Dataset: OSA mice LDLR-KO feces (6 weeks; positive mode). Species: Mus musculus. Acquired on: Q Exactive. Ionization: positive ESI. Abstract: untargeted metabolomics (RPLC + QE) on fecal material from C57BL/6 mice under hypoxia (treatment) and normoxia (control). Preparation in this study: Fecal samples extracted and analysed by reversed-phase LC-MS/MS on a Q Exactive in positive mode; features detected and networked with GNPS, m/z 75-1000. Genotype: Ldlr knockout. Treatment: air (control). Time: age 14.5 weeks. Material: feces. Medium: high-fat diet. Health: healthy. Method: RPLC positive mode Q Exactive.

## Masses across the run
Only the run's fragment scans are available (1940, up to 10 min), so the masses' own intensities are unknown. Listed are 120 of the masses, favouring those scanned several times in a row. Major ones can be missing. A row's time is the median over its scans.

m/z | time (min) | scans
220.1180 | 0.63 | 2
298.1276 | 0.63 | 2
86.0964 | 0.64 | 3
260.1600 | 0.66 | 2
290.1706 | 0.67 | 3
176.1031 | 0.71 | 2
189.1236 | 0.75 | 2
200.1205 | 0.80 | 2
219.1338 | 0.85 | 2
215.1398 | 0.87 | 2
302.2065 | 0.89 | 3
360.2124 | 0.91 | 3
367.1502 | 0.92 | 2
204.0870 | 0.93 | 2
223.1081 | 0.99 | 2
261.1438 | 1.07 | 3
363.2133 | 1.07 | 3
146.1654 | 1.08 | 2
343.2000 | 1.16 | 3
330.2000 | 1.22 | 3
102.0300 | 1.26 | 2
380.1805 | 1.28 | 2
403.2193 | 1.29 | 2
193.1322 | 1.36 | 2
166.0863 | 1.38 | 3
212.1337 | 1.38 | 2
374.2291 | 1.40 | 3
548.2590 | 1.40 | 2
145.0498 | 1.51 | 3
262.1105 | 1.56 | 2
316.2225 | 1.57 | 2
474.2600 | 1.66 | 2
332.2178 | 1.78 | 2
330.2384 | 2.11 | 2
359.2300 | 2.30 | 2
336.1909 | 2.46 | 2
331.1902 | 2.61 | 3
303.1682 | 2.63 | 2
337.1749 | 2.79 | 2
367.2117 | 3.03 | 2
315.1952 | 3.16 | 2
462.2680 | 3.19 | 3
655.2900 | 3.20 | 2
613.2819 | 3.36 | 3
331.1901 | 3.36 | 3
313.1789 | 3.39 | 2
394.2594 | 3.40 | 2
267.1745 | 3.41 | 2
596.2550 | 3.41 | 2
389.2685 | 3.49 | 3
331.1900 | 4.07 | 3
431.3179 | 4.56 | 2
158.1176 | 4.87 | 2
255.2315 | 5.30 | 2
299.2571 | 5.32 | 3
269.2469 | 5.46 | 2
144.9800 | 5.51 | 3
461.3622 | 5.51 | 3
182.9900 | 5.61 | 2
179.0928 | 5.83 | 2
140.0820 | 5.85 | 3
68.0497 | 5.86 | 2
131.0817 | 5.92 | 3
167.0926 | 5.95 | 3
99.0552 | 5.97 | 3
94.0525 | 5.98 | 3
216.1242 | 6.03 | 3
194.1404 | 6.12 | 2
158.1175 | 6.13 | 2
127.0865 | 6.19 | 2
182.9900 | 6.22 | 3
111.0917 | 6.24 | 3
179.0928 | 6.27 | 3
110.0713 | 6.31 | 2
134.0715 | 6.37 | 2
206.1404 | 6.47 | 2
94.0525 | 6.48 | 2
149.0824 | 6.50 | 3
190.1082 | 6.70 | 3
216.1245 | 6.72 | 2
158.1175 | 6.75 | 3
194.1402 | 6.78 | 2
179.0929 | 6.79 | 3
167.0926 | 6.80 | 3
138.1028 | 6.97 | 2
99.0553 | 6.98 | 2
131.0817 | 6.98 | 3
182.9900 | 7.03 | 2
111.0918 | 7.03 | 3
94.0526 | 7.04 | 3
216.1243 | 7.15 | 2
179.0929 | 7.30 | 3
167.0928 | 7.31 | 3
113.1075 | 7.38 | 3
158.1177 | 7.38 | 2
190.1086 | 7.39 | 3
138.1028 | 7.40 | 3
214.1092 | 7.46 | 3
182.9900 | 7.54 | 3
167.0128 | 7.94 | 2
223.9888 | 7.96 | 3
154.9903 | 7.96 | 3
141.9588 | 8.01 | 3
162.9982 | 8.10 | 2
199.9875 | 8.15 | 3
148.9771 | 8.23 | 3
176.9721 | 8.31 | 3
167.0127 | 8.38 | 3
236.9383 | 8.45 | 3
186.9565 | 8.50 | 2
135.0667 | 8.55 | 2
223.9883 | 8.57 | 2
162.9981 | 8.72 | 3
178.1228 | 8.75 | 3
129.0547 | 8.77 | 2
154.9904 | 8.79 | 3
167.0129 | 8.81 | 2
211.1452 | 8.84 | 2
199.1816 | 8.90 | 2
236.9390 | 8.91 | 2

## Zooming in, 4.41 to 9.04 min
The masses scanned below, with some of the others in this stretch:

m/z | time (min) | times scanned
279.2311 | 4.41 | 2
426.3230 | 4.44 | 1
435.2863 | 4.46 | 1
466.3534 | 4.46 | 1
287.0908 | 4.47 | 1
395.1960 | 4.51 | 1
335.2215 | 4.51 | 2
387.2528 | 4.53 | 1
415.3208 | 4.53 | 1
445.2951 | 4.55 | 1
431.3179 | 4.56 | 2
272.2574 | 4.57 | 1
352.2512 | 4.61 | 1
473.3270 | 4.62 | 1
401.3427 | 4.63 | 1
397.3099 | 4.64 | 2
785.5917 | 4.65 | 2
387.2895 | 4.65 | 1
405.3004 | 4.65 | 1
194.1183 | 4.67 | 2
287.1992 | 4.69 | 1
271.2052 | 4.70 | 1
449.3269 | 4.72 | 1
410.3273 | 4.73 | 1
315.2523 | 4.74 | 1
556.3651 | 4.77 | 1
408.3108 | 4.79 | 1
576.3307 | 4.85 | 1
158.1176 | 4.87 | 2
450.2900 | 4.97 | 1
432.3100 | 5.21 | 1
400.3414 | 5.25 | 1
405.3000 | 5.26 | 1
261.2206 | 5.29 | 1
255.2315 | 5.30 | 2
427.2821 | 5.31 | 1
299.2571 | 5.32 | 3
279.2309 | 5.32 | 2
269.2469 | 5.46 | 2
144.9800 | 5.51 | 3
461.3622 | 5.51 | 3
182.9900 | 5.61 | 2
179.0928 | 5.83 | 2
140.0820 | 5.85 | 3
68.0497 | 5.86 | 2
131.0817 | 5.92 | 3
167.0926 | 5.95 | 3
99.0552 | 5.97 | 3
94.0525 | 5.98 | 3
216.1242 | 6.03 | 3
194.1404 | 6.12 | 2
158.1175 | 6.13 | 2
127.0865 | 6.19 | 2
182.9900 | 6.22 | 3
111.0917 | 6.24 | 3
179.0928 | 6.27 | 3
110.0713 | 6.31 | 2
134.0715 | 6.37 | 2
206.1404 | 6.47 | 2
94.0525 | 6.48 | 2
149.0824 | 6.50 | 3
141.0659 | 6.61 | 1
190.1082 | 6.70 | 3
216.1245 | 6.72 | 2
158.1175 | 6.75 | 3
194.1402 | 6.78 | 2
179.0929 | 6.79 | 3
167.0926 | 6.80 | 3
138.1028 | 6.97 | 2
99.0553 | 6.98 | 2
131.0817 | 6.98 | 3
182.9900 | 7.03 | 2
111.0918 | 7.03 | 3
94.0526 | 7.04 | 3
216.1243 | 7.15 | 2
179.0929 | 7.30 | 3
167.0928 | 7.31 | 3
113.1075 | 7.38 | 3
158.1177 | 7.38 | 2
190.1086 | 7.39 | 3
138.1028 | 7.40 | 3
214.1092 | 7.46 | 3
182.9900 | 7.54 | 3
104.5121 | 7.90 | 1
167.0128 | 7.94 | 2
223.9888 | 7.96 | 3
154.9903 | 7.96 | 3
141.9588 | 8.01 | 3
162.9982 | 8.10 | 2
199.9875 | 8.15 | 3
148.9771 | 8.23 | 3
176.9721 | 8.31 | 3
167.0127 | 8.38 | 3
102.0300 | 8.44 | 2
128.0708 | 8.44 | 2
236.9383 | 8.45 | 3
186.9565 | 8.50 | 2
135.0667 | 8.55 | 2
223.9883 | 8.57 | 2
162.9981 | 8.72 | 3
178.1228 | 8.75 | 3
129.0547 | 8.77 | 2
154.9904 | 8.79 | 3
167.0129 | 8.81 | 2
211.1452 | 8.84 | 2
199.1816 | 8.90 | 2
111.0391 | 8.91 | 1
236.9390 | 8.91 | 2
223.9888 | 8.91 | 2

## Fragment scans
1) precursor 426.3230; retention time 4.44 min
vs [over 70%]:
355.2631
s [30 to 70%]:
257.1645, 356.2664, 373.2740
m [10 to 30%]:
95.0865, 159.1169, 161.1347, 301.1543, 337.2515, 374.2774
[M+NH4]+ of C24H40O5: cholic acid, CC(CCC(=O)O)C1CCC2C3C(O)CC4CC(O)CCC4(C)C3CC(O)C12C, or an isomer much like it. (p = 0.96). Class: Steroids and steroid derivatives.
Structure candidates for C24H40O5 [M+NH4]+, most likely first:
cholic acid, CC(CCC(=O)O)C1CCC2C3C(O)CC4CC(O)CCC4(C)C3CC(O)C12C: 0.44
Muricholic acid, CC(CCC(=O)O)C1CCC2C3C(O)C(O)C4CC(O)CCC4(C)C3CCC12C: 0.10
CC(CCC(=O)O)C1C(O)CC2C3C(O)CC4CCCCC4(C)C3CC(O)C21C: 0.07
CC(CCC(=O)O)C1CC(O)C2C3CCC4CC(O)CCC4(C)C3C(O)CC12C: 0.05
1,3,12-Trihydroxycholan-24-oic acid, CC(CCC(=O)O)C1CCC2C3CCC4CC(O)CC(O)C4(C)C3CC(O)C12C: 0.04
other: 0.30
Assigned peaks:
373.2740 C24H37O3+ (2 H2O + NH3 lost)
355.2631 C24H35O2+
337.2515 C24H33O+
159.1169 C12H15+
95.0865 C7H11+

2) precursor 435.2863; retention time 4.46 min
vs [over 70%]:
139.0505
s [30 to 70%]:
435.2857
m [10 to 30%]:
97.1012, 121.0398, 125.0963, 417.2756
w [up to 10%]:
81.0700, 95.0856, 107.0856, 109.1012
C24H39N2O5+; most likely C24H38N2O5 as [M+H]+. No structure assigned. (p = 0.90).
Assigned peaks:
435.2857 precursor
417.2756 C24H37N2O4+ (H2O lost)
139.0505 C6H7N2O2+
125.0963 C8H13O+
121.0398 C6H5N2O+
109.1012 C8H13+
107.0856 C8H11+
97.1012 C7H13+
95.0856 C7H11+
81.0700 C6H9+

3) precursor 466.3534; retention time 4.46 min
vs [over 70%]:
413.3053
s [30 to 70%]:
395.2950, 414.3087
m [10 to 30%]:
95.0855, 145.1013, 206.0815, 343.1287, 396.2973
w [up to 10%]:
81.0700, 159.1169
C27H48NO5+; most likely C27H44O5 as [M+NH4]+. No structure assigned. (p = 0.92). Class: Steroids and steroid derivatives.
Structure candidates for C27H44O5 [M+NH4]+, most likely first:
7beta,12alpha-Dihydroxy-3-oxo-5beta-cholestan-26-oic acid, CC(CCCC(C)C1CCC2C3C(O)CC4CC(=O)CCC4(C)C3CC(O)C12C)C(=O)O: 0.09
C=CCC1C(O)C2C(CC(O)C3(C)C(C(C)CCC(=O)O)CCC23)C2(C)CCC(O)CC12: 0.04
CC(CCC(O)C(C)C(=O)O)C1CCC2C3C(O)C=C4CC(O)CCC4(C)C3CCC12C: 0.03
other: 0.84
Assigned peaks:
413.3053 C27H41O3+ (2 H2O + NH3 lost)
395.2950 C27H39O2+
206.0815 C11H12NO3+
159.1169 C12H15+
145.1013 C11H13+
95.0855 C7H11+
81.0700 C6H9+

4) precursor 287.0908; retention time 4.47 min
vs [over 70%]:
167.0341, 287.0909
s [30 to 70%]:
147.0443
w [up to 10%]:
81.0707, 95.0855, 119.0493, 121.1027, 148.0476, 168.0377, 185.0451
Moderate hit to Sakuranetin, COc1cc(O)c2c(c1)OC(c1ccc(O)cc1)CC2=O; C16H14O5 as [M+H]+. The formula is firmer than the structure. (Phenylpropanoids and polyketides > Flavonoids).
Assigned peaks:
287.0909 precursor
167.0341 C8H7O4+ (C8H8O lost)
147.0443 C9H7O2+ (C7H8O3 lost)
119.0493 C8H7O+ (C8H8O4 lost)

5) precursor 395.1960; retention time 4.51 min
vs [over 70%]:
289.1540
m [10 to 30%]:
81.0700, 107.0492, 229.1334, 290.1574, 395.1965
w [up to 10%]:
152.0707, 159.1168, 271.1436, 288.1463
C23H27N2O4+; most likely C23H26N2O4 as [M+H]+. No structure assigned. (p = 0.93).
Assigned peaks:
395.1965 precursor
289.1540 C16H21N2O3+ (C7H6O lost)
271.1436 C16H19N2O2+ (C7H8O2 lost)
229.1334 C14H17N2O+ (C9H10O3 lost)
159.1168 C12H15+
152.0707 C8H10NO2+
107.0492 C7H7O+
81.0700 C6H9+

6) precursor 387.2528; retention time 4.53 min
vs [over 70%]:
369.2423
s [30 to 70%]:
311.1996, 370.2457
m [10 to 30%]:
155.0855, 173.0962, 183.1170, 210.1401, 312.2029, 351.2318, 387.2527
The ion is C24H35O4+. (p = 1.00). Class: Steroids and steroid derivatives.
Structure candidates, most likely first:
12alpha-hydroxy-3-oxochola-4,6-dien-24-oate, CC(CCC(=O)O)C1CCC2C3C=CC4=CC(=O)CCC4(C)C3CC(O)C12C as [M+H]+: 0.30
7alpha,12alpha-dihydroxy-3-oxochol-4-en-24-oate, CC(CCC(=O)O)C1CCC2C3C(O)CC4=CC(=O)CCC4(C)C3CC(O)C12C as [M+H-H2O]+: 0.05
other: 0.65
Assigned peaks:
387.2527 precursor
369.2423 C24H33O3+ (H2O lost)
351.2318 C24H31O2+ (2 H2O lost)
311.1996 C21H27O2+ (C3H8O2 lost)
183.1170 C14H15+
173.0962 C12H13O+
155.0855 C12H11+

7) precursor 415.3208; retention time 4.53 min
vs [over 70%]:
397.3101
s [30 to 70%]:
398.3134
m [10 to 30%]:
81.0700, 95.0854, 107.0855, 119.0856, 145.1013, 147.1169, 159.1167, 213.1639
The ion is C27H43O3+. (p = 1.00). Class: Steroids and steroid derivatives.
Assigned peaks:
397.3101 C27H41O2+ (H2O lost)
213.1639 C16H21+
159.1167 C12H15+
147.1169 C11H15+
145.1013 C11H13+
119.0856 C9H11+
107.0855 C8H11+
95.0854 C7H11+
81.0700 C6H9+

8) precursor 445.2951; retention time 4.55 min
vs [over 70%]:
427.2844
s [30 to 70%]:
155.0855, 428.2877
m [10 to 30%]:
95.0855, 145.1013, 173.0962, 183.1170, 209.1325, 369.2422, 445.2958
The ion is C27H41O5+. (p = 1.00). Class: Steroids and steroid derivatives.
Assigned peaks:
445.2958 precursor
427.2844 C27H39O4+ (H2O lost)
369.2422 C24H33O3+ (C3H8O2 lost)
209.1325 C16H17+
183.1170 C14H15+
173.0962 C12H13O+
155.0855 C12H11+
145.1013 C11H13+
95.0855 C7H11+

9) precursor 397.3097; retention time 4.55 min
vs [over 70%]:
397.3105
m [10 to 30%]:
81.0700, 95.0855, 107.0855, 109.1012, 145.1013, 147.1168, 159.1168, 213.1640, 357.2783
The ion is C27H41O2+. (p = 1.00). Class: Steroids and steroid derivatives.
Assigned peaks:
397.3105 precursor
357.2783 C24H37O2+ (C3H4 lost)
213.1640 C16H21+ (C11H20O2 lost)
159.1168 C12H15+
147.1168 C11H15+
145.1013 C11H13+
109.1012 C8H13+
107.0855 C8H11+
95.0855 C7H11+
81.0700 C6H9+

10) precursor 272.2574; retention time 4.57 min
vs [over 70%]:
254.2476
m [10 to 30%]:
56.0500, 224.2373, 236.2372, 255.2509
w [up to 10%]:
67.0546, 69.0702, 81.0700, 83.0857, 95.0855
Level 3: related to SPB 17:1;O2, with -CH2 (-14.0157 Da). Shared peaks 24, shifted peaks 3. Likely C16H33NO2, observed as [M+H]+. Likely change: one CH2 fewer (demethylated form or lower homolog). The formula is firmer than the structure.
Assigned peaks:
254.2476 C16H32NO+ (H2O lost)
236.2372 C16H30N+ (2 H2O lost)
224.2373 C15H30N+ (CH4O2 lost)
95.0855 C7H11+
83.0857 C6H11+ (C10H23NO2 lost)
81.0700 C6H9+
69.0702 C5H9+
67.0546 C5H7+
56.0500 C3H6N+

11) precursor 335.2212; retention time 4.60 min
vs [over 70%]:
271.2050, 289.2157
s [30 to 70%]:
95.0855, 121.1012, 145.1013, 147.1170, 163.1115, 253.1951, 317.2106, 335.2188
C20H30O4, [M+H]+: C=CC1(C)CC(O)C2(CCC3C(C)(C(=O)O)CCCC3(C)C2=O)C1 or an isomer (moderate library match). (Organooxygen compounds).
Assigned peaks:
335.2188 precursor
317.2106 C20H29O3+ (H2O lost)
289.2157 C19H29O2+ (CH2O2 lost)
271.2050 C19H27O+ (CH2O2 + H2O lost)
253.1951 C19H25+
163.1115 C11H15O+ (C9H16O3 lost)
147.1170 C11H15+ (C9H16O4 lost)
145.1013 C11H13+ (C9H18O4 lost)
121.1012 C9H13+

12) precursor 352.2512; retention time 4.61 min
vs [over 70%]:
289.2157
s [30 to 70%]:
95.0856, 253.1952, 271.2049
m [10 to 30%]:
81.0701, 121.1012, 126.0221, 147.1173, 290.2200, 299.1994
C20H34NO4+; most likely C20H30O4 as [M+NH4]+. No structure assigned. (p = 0.96).
Assigned peaks:
299.1994 C20H27O2+ (2 H2O + NH3 lost)
289.2157 C19H29O2+ (CH5NO2 lost)
271.2049 C19H27O+
253.1952 C19H25+
147.1173 C11H15+
121.1012 C9H13+
95.0856 C7H11+
81.0701 C6H9+

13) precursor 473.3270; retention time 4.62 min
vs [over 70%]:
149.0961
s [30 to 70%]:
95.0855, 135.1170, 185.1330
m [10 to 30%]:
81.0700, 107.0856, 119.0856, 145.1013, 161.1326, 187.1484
Level 3: related to the [M+H-H2O]+ ion of Asiatic Acid, CC1CCC2(C(=O)O)CCC3(C)C(=CCC4C5(C)CC(O)C(O)C(C)(CO)C5CCC43C)C2C1C, with +O -CH2 (+1.9793 Da). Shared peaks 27, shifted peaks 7. That gives C29H45O5+. The scaffold is a hypothesis.
Assigned peaks:
187.1484 C14H19+
161.1326 C12H17+
149.0961 C10H13O+
145.1013 C11H13+
135.1170 C10H15+
119.0856 C9H11+
107.0856 C8H11+
95.0855 C7H11+
81.0700 C6H9+

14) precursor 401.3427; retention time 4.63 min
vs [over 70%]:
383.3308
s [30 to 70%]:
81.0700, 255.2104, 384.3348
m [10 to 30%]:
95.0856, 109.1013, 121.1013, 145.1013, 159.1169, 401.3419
The ion is C27H45O2+. (p = 1.00). Class: Steroids and steroid derivatives.
Structure candidates for C27H48O4 [M+H-2H2O]+, most likely first:
5beta-cholestane-3alpha,7alpha,12alpha,26-tetrol, CC(CO)CCCC(C)C1CCC2C3C(O)CC4CC(O)CCC4(C)C3CC(O)C12C: 0.10
5alpha-Cholestane-3alpha,7alpha,16alpha,26-tetrol, CC(CO)CCCC(C)C1C(O)CC2C3C(O)CC4CC(O)CCC4(C)C3CCC21C: 0.03
other: 0.87
Assigned peaks:
401.3419 precursor
383.3308 C27H43O+ (H2O lost)
255.2104 C19H27+ (C8H18O2 lost)
159.1169 C12H15+
145.1013 C11H13+
121.1013 C9H13+
109.1013 C8H13+
95.0856 C7H11+
81.0700 C6H9+

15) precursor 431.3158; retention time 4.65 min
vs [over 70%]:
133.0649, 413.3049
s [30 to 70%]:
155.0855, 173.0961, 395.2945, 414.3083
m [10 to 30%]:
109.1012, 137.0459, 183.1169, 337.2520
The ion is C27H43O4+. (p = 0.99).
Assigned peaks:
413.3049 C27H41O3+ (H2O lost)
395.2945 C27H39O2+ (2 H2O lost)
337.2520 C24H33O+
183.1169 C14H15+
173.0961 C12H13O+
155.0855 C12H11+
133.0649 C9H9O+
109.1012 C8H13+

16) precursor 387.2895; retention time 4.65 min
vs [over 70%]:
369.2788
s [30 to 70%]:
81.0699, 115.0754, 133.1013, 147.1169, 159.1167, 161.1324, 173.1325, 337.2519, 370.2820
The ion is C25H39O3+. (p = 1.00). Class: Steroids and steroid derivatives.
Assigned peaks:
369.2788 C25H37O2+ (H2O lost)
337.2519 C24H33O+
173.1325 C13H17+
161.1324 C12H17+
159.1167 C12H15+
147.1169 C11H15+
133.1013 C10H13+
115.0754 C6H11O2+
81.0699 C6H9+

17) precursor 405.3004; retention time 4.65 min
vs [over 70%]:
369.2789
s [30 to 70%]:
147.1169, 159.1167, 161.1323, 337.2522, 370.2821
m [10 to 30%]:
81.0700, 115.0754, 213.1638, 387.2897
The ion is C25H41O4+. (p = 1.00). Class: Steroids and steroid derivatives.
Assigned peaks:
387.2897 C25H39O3+ (H2O lost)
369.2789 C25H37O2+ (2 H2O lost)
337.2522 C24H33O+
213.1638 C16H21+ (C9H20O4 lost)
161.1323 C12H17+
159.1167 C12H15+
147.1169 C11H15+
115.0754 C6H11O2+
81.0700 C6H9+

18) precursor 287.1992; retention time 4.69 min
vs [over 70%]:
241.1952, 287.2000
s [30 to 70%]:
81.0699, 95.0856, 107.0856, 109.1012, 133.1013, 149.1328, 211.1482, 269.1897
The ion is C19H27O2+. (p = 1.00).
Assigned peaks:
287.2000 precursor
269.1897 C19H25O+ (H2O lost)
241.1952 C18H25+ (CH2O2 lost)
211.1482 C16H19+ (C3H8O2 lost)
149.1328 C11H17+ (C8H10O2 lost)
133.1013 C10H13+ (C9H14O2 lost)
109.1012 C8H13+ (C11H14O2 lost)
107.0856 C8H11+ (C11H16O2 lost)
95.0856 C7H11+ (C12H16O2 lost)
81.0699 C6H9+

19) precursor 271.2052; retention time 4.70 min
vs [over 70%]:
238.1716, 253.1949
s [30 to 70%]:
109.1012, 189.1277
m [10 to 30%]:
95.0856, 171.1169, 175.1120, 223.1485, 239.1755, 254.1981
The ion is C19H27O+. Possibly formed in the source. (p = 1.00).
Assigned peaks:
253.1949 C19H25+ (H2O lost)
223.1485 C17H19+
189.1277 C13H17O+ (C6H10 lost)
175.1120 C12H15O+ (C7H12 lost)
171.1169 C13H15+ (C6H12O lost)
109.1012 C8H13+ (C11H14O lost)
95.0856 C7H11+ (C12H16O lost)

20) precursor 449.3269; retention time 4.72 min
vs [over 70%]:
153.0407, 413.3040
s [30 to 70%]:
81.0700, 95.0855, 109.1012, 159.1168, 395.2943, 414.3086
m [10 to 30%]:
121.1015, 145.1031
The ion is C27H45O5+. (p = 1.00). Class: Steroids and steroid derivatives.
Assigned peaks:
413.3040 C27H41O3+ (2 H2O lost)
395.2943 C27H39O2+ (3 H2O lost)
159.1168 C12H15+
121.1015 C9H13+
109.1012 C8H13+
95.0855 C7H11+
81.0700 C6H9+

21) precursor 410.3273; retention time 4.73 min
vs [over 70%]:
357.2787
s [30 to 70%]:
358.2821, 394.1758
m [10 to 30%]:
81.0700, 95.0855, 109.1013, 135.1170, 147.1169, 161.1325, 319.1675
Tentatively ChenoDeoxyCholic acid, CC(CCC(=O)O)C1CCC2C3C(O)CC4CC(O)CCC4(C)C3CCC12C or a related isomer (C24H40O4, [M+NH4]+). (p = 0.67). Class: Steroids and steroid derivatives.
Assigned peaks:
357.2787 C24H37O2+ (2 H2O + NH3 lost)
161.1325 C12H17+
147.1169 C11H15+
135.1170 C10H15+
109.1013 C8H13+
95.0855 C7H11+
81.0700 C6H9+

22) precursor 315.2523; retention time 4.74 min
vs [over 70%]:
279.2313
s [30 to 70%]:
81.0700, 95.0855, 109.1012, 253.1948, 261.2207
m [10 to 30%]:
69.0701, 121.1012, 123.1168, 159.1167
C18H35O4+; most likely C18H34O4 as [M+H]+. No structure assigned. (p = 0.78).
Structure candidates for C18H34O4 [M+H]+, most likely first:
18-hydroxy-(9,10)-epoxy-octadecanoate, O=C(O)CCCCCCCC1OC1CCCCCCCCO: 0.10
other: 0.90
Assigned peaks:
279.2313 C18H31O2+ (2 H2O lost)
261.2207 C18H29O+ (3 H2O lost)
159.1167 C12H15+
123.1168 C9H15+ (C9H20O4 lost)
121.1012 C9H13+
109.1012 C8H13+
95.0855 C7H11+
81.0700 C6H9+
69.0701 C5H9+

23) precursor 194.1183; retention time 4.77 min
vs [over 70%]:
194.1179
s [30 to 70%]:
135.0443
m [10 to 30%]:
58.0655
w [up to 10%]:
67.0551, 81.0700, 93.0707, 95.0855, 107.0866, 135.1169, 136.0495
The ion is C11H16NO2+. (p = 1.00).
Assigned peaks:
194.1179 precursor
135.1169 C10H15+ (CHNO2 lost)
135.0443 C8H7O2+ (C3H9N lost)
107.0866 C8H11+ (C3H5NO2 lost)
95.0855 C7H11+ (C4H5NO2 lost)
93.0707 C7H9+ (C4H7NO2 lost)
81.0700 C6H9+ (C5H7NO2 lost)
67.0551 C5H7+ (C6H9NO2 lost)
58.0655 C3H8N+ (C8H8O2 lost)

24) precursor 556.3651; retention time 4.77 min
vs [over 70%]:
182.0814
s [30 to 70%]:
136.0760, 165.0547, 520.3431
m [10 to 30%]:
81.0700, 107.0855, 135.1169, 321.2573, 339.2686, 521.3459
Tyr-DCA, C33H49NO6, [M+H]+, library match (level 2). SMILES CC(CCC(=O)NC(Cc1ccc(O)cc1)C(=O)O)C1CCC2C3CCC4CC(O)CCC4(C)C3CC(O)C12C Alternative with the same formula: Tyr-CDCA (CC(CCC(=O)NC(Cc1ccc(O)cc1)C(=O)O)C1CCC2C3C(O)CC4CC(O)CCC4(C)C3CCC12C).
Assigned peaks:
520.3431 C33H46NO4+ (2 H2O lost)
339.2686 C24H35O+
321.2573 C24H33+
182.0814 C9H12NO3+
165.0547 C9H9O3+
136.0760 C8H10NO+
135.1169 C10H15+
107.0855 C8H11+
81.0700 C6H9+

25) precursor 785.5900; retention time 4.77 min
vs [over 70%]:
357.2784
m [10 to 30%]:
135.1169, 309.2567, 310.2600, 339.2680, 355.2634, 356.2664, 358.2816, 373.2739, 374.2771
Comes out with scan 21, and the two masses fit one molecule, C24H40O4, as [M+NH4]+ there and [2M+H]+ here. That would make the ion C48H81O8+.
Assigned peaks:
373.2739 C24H37O3+
357.2784 C24H37O2+
355.2634 C24H35O2+
339.2680 C24H35O+
309.2567 C23H33+
135.1169 C10H15+

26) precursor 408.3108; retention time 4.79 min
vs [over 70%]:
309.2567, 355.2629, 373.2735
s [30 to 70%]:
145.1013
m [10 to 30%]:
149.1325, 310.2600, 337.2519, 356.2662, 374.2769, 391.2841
Tentative: 12-Ketolithocholic acid (C24H38O4, [M+NH4]+), CC(CCC(=O)O)C1CCC2C3CCC4CC(O)CCC4(C)C3CC(=O)C12C, or a close isomer. Class: Lipids and lipid-like molecules > Steroids and steroid derivatives.
Assigned peaks:
391.2841 C24H39O4+ (NH3 lost)
373.2735 C24H37O3+ (H2O + NH3 lost)
355.2629 C24H35O2+ (2 H2O + NH3 lost)
337.2519 C24H33O+
309.2567 C23H33+
149.1325 C11H17+
145.1013 C11H13+

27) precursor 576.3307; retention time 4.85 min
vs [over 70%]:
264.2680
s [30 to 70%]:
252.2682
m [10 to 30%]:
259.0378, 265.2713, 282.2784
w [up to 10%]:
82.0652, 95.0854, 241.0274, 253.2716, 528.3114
Candidate ion formulas, none certain: C28H51NO9P+ 0.60; C35H46NO6+ 0.34. If right, neutral C28H50NO9P, [M+H]+. If C28H51NO9P+: fragments: 528.3114 C27H47NO7P+, 282.2784 C18H36NO+, 264.2680 C18H34N+, 252.2682 C17H34N+, 95.0854 C7H11+, 82.0652 C5H8N+.

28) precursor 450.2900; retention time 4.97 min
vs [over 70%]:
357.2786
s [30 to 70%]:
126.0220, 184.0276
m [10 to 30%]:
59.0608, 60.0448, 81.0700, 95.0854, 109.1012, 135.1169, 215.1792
Low-mass fragments fit 135.1169 C10H15+, 109.1012 C8H13+, 95.0854 C7H11+, 81.0700 C6H9+, 60.0448 C2H6NO+, 59.0608 C2H7N2+.

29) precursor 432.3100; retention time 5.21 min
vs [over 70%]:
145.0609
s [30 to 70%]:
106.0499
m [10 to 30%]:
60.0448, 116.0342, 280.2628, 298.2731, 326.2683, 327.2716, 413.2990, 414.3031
Low-mass fragments fit 116.0342 C4H6NO3+, 106.0499 C3H8NO3+, 60.0448 C2H6NO+.

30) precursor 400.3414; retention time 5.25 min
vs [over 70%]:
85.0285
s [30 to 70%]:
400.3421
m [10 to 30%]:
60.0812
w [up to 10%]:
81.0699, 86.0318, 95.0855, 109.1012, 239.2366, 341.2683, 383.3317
The ion is C23H46NO4+. (p = 1.00). Class: Fatty Acyls.
Assigned peaks:
400.3421 precursor
341.2683 C20H37O4+ (C3H9N lost)
95.0855 C7H11+
85.0285 C4H5O2+
60.0812 C3H10N+

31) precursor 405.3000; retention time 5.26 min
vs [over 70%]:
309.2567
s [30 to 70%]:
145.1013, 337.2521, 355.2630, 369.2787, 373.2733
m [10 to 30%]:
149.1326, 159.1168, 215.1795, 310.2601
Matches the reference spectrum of methyl (3alpha)-3-hydroxy-12-oxocholan-24-oate. Formula C25H40O4, ion [M+H]+, structure COC(=O)CCC(C)C1CCC2C3CCC4CC(O)CCC4(C)C3CC(=O)C12C. Class: Lipids and lipid-like molecules / Steroids and steroid derivatives.
Assigned peaks:
373.2733 C24H37O3+ (CH4O lost)
369.2787 C25H37O2+ (2 H2O lost)
355.2630 C24H35O2+
337.2521 C24H33O+
309.2567 C23H33+
215.1795 C16H23+ (C9H18O4 lost)
159.1168 C12H15+
149.1326 C11H17+
145.1013 C11H13+

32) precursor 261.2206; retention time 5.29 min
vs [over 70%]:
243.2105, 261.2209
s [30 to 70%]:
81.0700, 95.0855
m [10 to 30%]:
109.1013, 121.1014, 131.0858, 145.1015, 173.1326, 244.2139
Tentatively the lipid FA 18:3 (C18H30O2, [M+H-H2O]+). (p = 0.56).
Assigned peaks:
261.2209 precursor
243.2105 C18H27+ (H2O lost)
173.1326 C13H17+ (C5H12O lost)
145.1015 C11H13+ (C7H16O lost)
131.0858 C10H11+ (C8H18O lost)
121.1014 C9H13+ (C9H16O lost)
109.1013 C8H13+ (C10H16O lost)
95.0855 C7H11+ (C11H18O lost)
81.0700 C6H9+ (C12H20O lost)

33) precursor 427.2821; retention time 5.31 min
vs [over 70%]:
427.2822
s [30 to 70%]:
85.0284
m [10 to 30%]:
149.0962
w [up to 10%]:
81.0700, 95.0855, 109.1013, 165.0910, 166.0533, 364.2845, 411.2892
Appears at about the same time as scan 31, and together they fit one molecule, C25H40O4, as [M+H]+ there and [M+Na]+ here. So this ion is probably C25H40NaO4+.
Assigned peaks:
427.2822 precursor
165.0910 C10H13O2+
149.0962 C10H13O+
109.1013 C8H13+
95.0855 C7H11+
85.0284 C4H5O2+
81.0700 C6H9+

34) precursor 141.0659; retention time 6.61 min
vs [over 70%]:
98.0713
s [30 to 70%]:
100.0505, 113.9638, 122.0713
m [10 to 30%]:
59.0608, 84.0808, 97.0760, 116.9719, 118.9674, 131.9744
C6H9N2O2+; most likely C6H8N2O2 as [M+H]+. No structure assigned. Some main peaks are unassigned, so the spectrum may be mixed.

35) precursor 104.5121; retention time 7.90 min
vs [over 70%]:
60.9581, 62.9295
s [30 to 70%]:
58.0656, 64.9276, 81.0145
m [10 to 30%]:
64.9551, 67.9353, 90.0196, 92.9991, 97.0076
Unassigned.

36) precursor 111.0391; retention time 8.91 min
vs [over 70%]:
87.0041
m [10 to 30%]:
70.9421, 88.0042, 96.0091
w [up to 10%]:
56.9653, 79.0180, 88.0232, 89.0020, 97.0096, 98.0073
Unknown.

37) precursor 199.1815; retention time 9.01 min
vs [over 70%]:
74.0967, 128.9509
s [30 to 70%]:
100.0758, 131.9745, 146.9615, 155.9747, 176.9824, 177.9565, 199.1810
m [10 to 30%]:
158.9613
C11H23N2O+; most likely C11H22N2O as [M+H]+. No structure assigned. Some main peaks are unassigned, so the spectrum may be mixed.

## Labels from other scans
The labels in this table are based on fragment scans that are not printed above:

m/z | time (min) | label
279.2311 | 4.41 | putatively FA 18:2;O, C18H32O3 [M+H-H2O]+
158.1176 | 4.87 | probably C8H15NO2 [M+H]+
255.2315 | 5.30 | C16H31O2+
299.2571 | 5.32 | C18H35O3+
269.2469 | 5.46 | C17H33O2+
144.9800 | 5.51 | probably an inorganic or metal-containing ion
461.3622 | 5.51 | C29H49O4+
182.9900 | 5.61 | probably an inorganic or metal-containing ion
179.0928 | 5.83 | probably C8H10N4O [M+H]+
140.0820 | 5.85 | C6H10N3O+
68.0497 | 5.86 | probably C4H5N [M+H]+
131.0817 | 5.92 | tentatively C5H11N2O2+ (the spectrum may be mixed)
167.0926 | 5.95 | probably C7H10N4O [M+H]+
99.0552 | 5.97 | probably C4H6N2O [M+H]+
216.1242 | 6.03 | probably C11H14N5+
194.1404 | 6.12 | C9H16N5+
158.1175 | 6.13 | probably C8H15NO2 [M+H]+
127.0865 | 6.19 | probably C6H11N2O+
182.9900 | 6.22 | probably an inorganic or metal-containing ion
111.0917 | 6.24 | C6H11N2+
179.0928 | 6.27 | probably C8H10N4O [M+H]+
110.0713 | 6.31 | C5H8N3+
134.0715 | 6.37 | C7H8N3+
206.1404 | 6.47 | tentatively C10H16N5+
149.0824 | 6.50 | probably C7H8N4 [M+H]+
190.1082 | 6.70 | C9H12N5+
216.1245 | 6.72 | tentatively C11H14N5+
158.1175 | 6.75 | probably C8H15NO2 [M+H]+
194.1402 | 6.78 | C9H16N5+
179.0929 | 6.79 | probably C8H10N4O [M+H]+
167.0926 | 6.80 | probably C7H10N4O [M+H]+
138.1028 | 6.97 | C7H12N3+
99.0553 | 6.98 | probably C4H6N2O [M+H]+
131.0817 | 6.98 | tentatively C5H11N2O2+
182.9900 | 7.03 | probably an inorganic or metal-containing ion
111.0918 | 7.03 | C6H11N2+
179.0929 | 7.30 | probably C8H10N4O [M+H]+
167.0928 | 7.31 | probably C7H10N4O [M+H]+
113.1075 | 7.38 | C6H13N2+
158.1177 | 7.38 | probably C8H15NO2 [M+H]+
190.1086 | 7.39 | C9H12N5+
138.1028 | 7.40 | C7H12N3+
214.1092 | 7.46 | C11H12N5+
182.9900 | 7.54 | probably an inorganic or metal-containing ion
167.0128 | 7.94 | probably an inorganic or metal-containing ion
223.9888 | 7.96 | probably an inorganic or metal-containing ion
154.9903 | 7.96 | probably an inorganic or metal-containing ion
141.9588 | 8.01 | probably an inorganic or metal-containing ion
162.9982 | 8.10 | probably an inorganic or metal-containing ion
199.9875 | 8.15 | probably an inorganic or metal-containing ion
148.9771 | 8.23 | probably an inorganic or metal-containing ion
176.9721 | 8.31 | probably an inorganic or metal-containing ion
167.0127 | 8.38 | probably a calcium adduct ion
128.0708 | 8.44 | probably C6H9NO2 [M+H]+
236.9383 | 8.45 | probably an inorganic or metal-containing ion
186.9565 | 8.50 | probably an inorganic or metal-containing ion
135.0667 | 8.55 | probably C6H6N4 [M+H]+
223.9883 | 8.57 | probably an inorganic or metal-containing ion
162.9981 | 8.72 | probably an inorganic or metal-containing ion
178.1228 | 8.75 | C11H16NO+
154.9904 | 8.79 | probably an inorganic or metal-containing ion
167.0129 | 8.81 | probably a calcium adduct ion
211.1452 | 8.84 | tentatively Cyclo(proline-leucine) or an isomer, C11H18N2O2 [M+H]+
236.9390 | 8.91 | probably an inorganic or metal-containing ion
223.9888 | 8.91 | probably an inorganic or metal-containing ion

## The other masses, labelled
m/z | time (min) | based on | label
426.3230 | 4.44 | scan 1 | cholic acid or an isomer, C24H40O5 [M+NH4]+
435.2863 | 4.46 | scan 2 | probably C24H38N2O5 [M+H]+
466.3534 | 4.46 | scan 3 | probably C27H44O5 [M+NH4]+
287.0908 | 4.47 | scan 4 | tentatively Sakuranetin or an isomer, C16H14O5 [M+H]+
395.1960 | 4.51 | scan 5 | probably C23H26N2O4 [M+H]+
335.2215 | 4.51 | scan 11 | tentatively C=CC1(C)CC(O)C2(CCC3C(C)(C(=O)O)CCCC3(C)C2=O)C1 or an isomer, C20H30O4 [M+H]+
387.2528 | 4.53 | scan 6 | C24H35O4+
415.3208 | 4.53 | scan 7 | C27H43O3+
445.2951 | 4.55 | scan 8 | C27H41O5+
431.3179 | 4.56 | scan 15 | C27H43O4+
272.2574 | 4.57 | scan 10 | probably C16H33NO2 [M+H]+
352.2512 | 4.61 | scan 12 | probably C20H30O4 [M+NH4]+
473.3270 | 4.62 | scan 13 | C29H45O5+
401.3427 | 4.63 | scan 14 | C27H45O2+
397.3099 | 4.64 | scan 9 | C27H41O2+
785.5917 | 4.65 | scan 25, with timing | probably [2M+H]+ of the molecule that gives 410.3273 (tentatively ChenoDeoxyCholic acid or an isomer)
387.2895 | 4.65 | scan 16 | C25H39O3+
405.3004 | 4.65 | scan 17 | C25H41O4+
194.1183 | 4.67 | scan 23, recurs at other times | C11H16NO2+ (perhaps background, or a peak's tail)
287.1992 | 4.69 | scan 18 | C19H27O2+
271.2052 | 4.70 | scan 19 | C19H27O+
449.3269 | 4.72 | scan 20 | C27H45O5+
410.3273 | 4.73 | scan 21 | tentatively ChenoDeoxyCholic acid or an isomer, C24H40O4 [M+NH4]+
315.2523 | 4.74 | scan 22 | probably C18H34O4 [M+H]+
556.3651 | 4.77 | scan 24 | putatively Tyr-DCA or an isomer, C33H49NO6 [M+H]+
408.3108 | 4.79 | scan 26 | tentatively 12-Ketolithocholic acid or an isomer, C24H38O4 [M+NH4]+
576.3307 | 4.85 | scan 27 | no label
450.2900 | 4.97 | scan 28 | no label
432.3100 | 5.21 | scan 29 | no label
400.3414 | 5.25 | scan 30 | C23H46NO4+
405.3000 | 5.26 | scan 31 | putatively methyl (3alpha)-3-hydroxy-12-oxocholan-24-oate, C25H40O4 [M+H]+
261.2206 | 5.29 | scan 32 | tentatively FA 18:3, C18H30O2 [M+H-H2O]+
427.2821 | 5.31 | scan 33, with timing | probably [M+Na]+ of the molecule that gives 405.3000 (C25H40O4)
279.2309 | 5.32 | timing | probably [M+H]+ of the molecule that gives 261.2206 (tentatively FA 18:3)
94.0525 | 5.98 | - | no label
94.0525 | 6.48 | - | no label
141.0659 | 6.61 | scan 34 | probably C6H8N2O2 [M+H]+ (the spectrum may be mixed)
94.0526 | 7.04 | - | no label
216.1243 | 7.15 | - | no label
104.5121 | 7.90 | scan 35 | no label
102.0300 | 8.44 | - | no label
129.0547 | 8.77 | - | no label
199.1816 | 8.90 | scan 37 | probably C11H22N2O [M+H]+ (the spectrum may be mixed)
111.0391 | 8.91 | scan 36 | no label

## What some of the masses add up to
- At 4.73 min, 2 masses probably come from one molecule, tentatively ChenoDeoxyCholic acid or an isomer (C24H40O4): 410.3273 [M+NH4]+ and 785.5917 [2M+H]+.
- At 5.26 min, 2 masses probably come from one molecule, putatively methyl (3alpha)-3-hydroxy-12-oxocholan-24-oate (C25H40O4): 405.3000 [M+H]+ and 427.2821 [M+Na]+.
- At 5.29 min, 2 masses probably come from one molecule, tentatively FA 18:3 (C18H30O2): 261.2206 [M+H-H2O]+ and 279.2309 [M+H]+.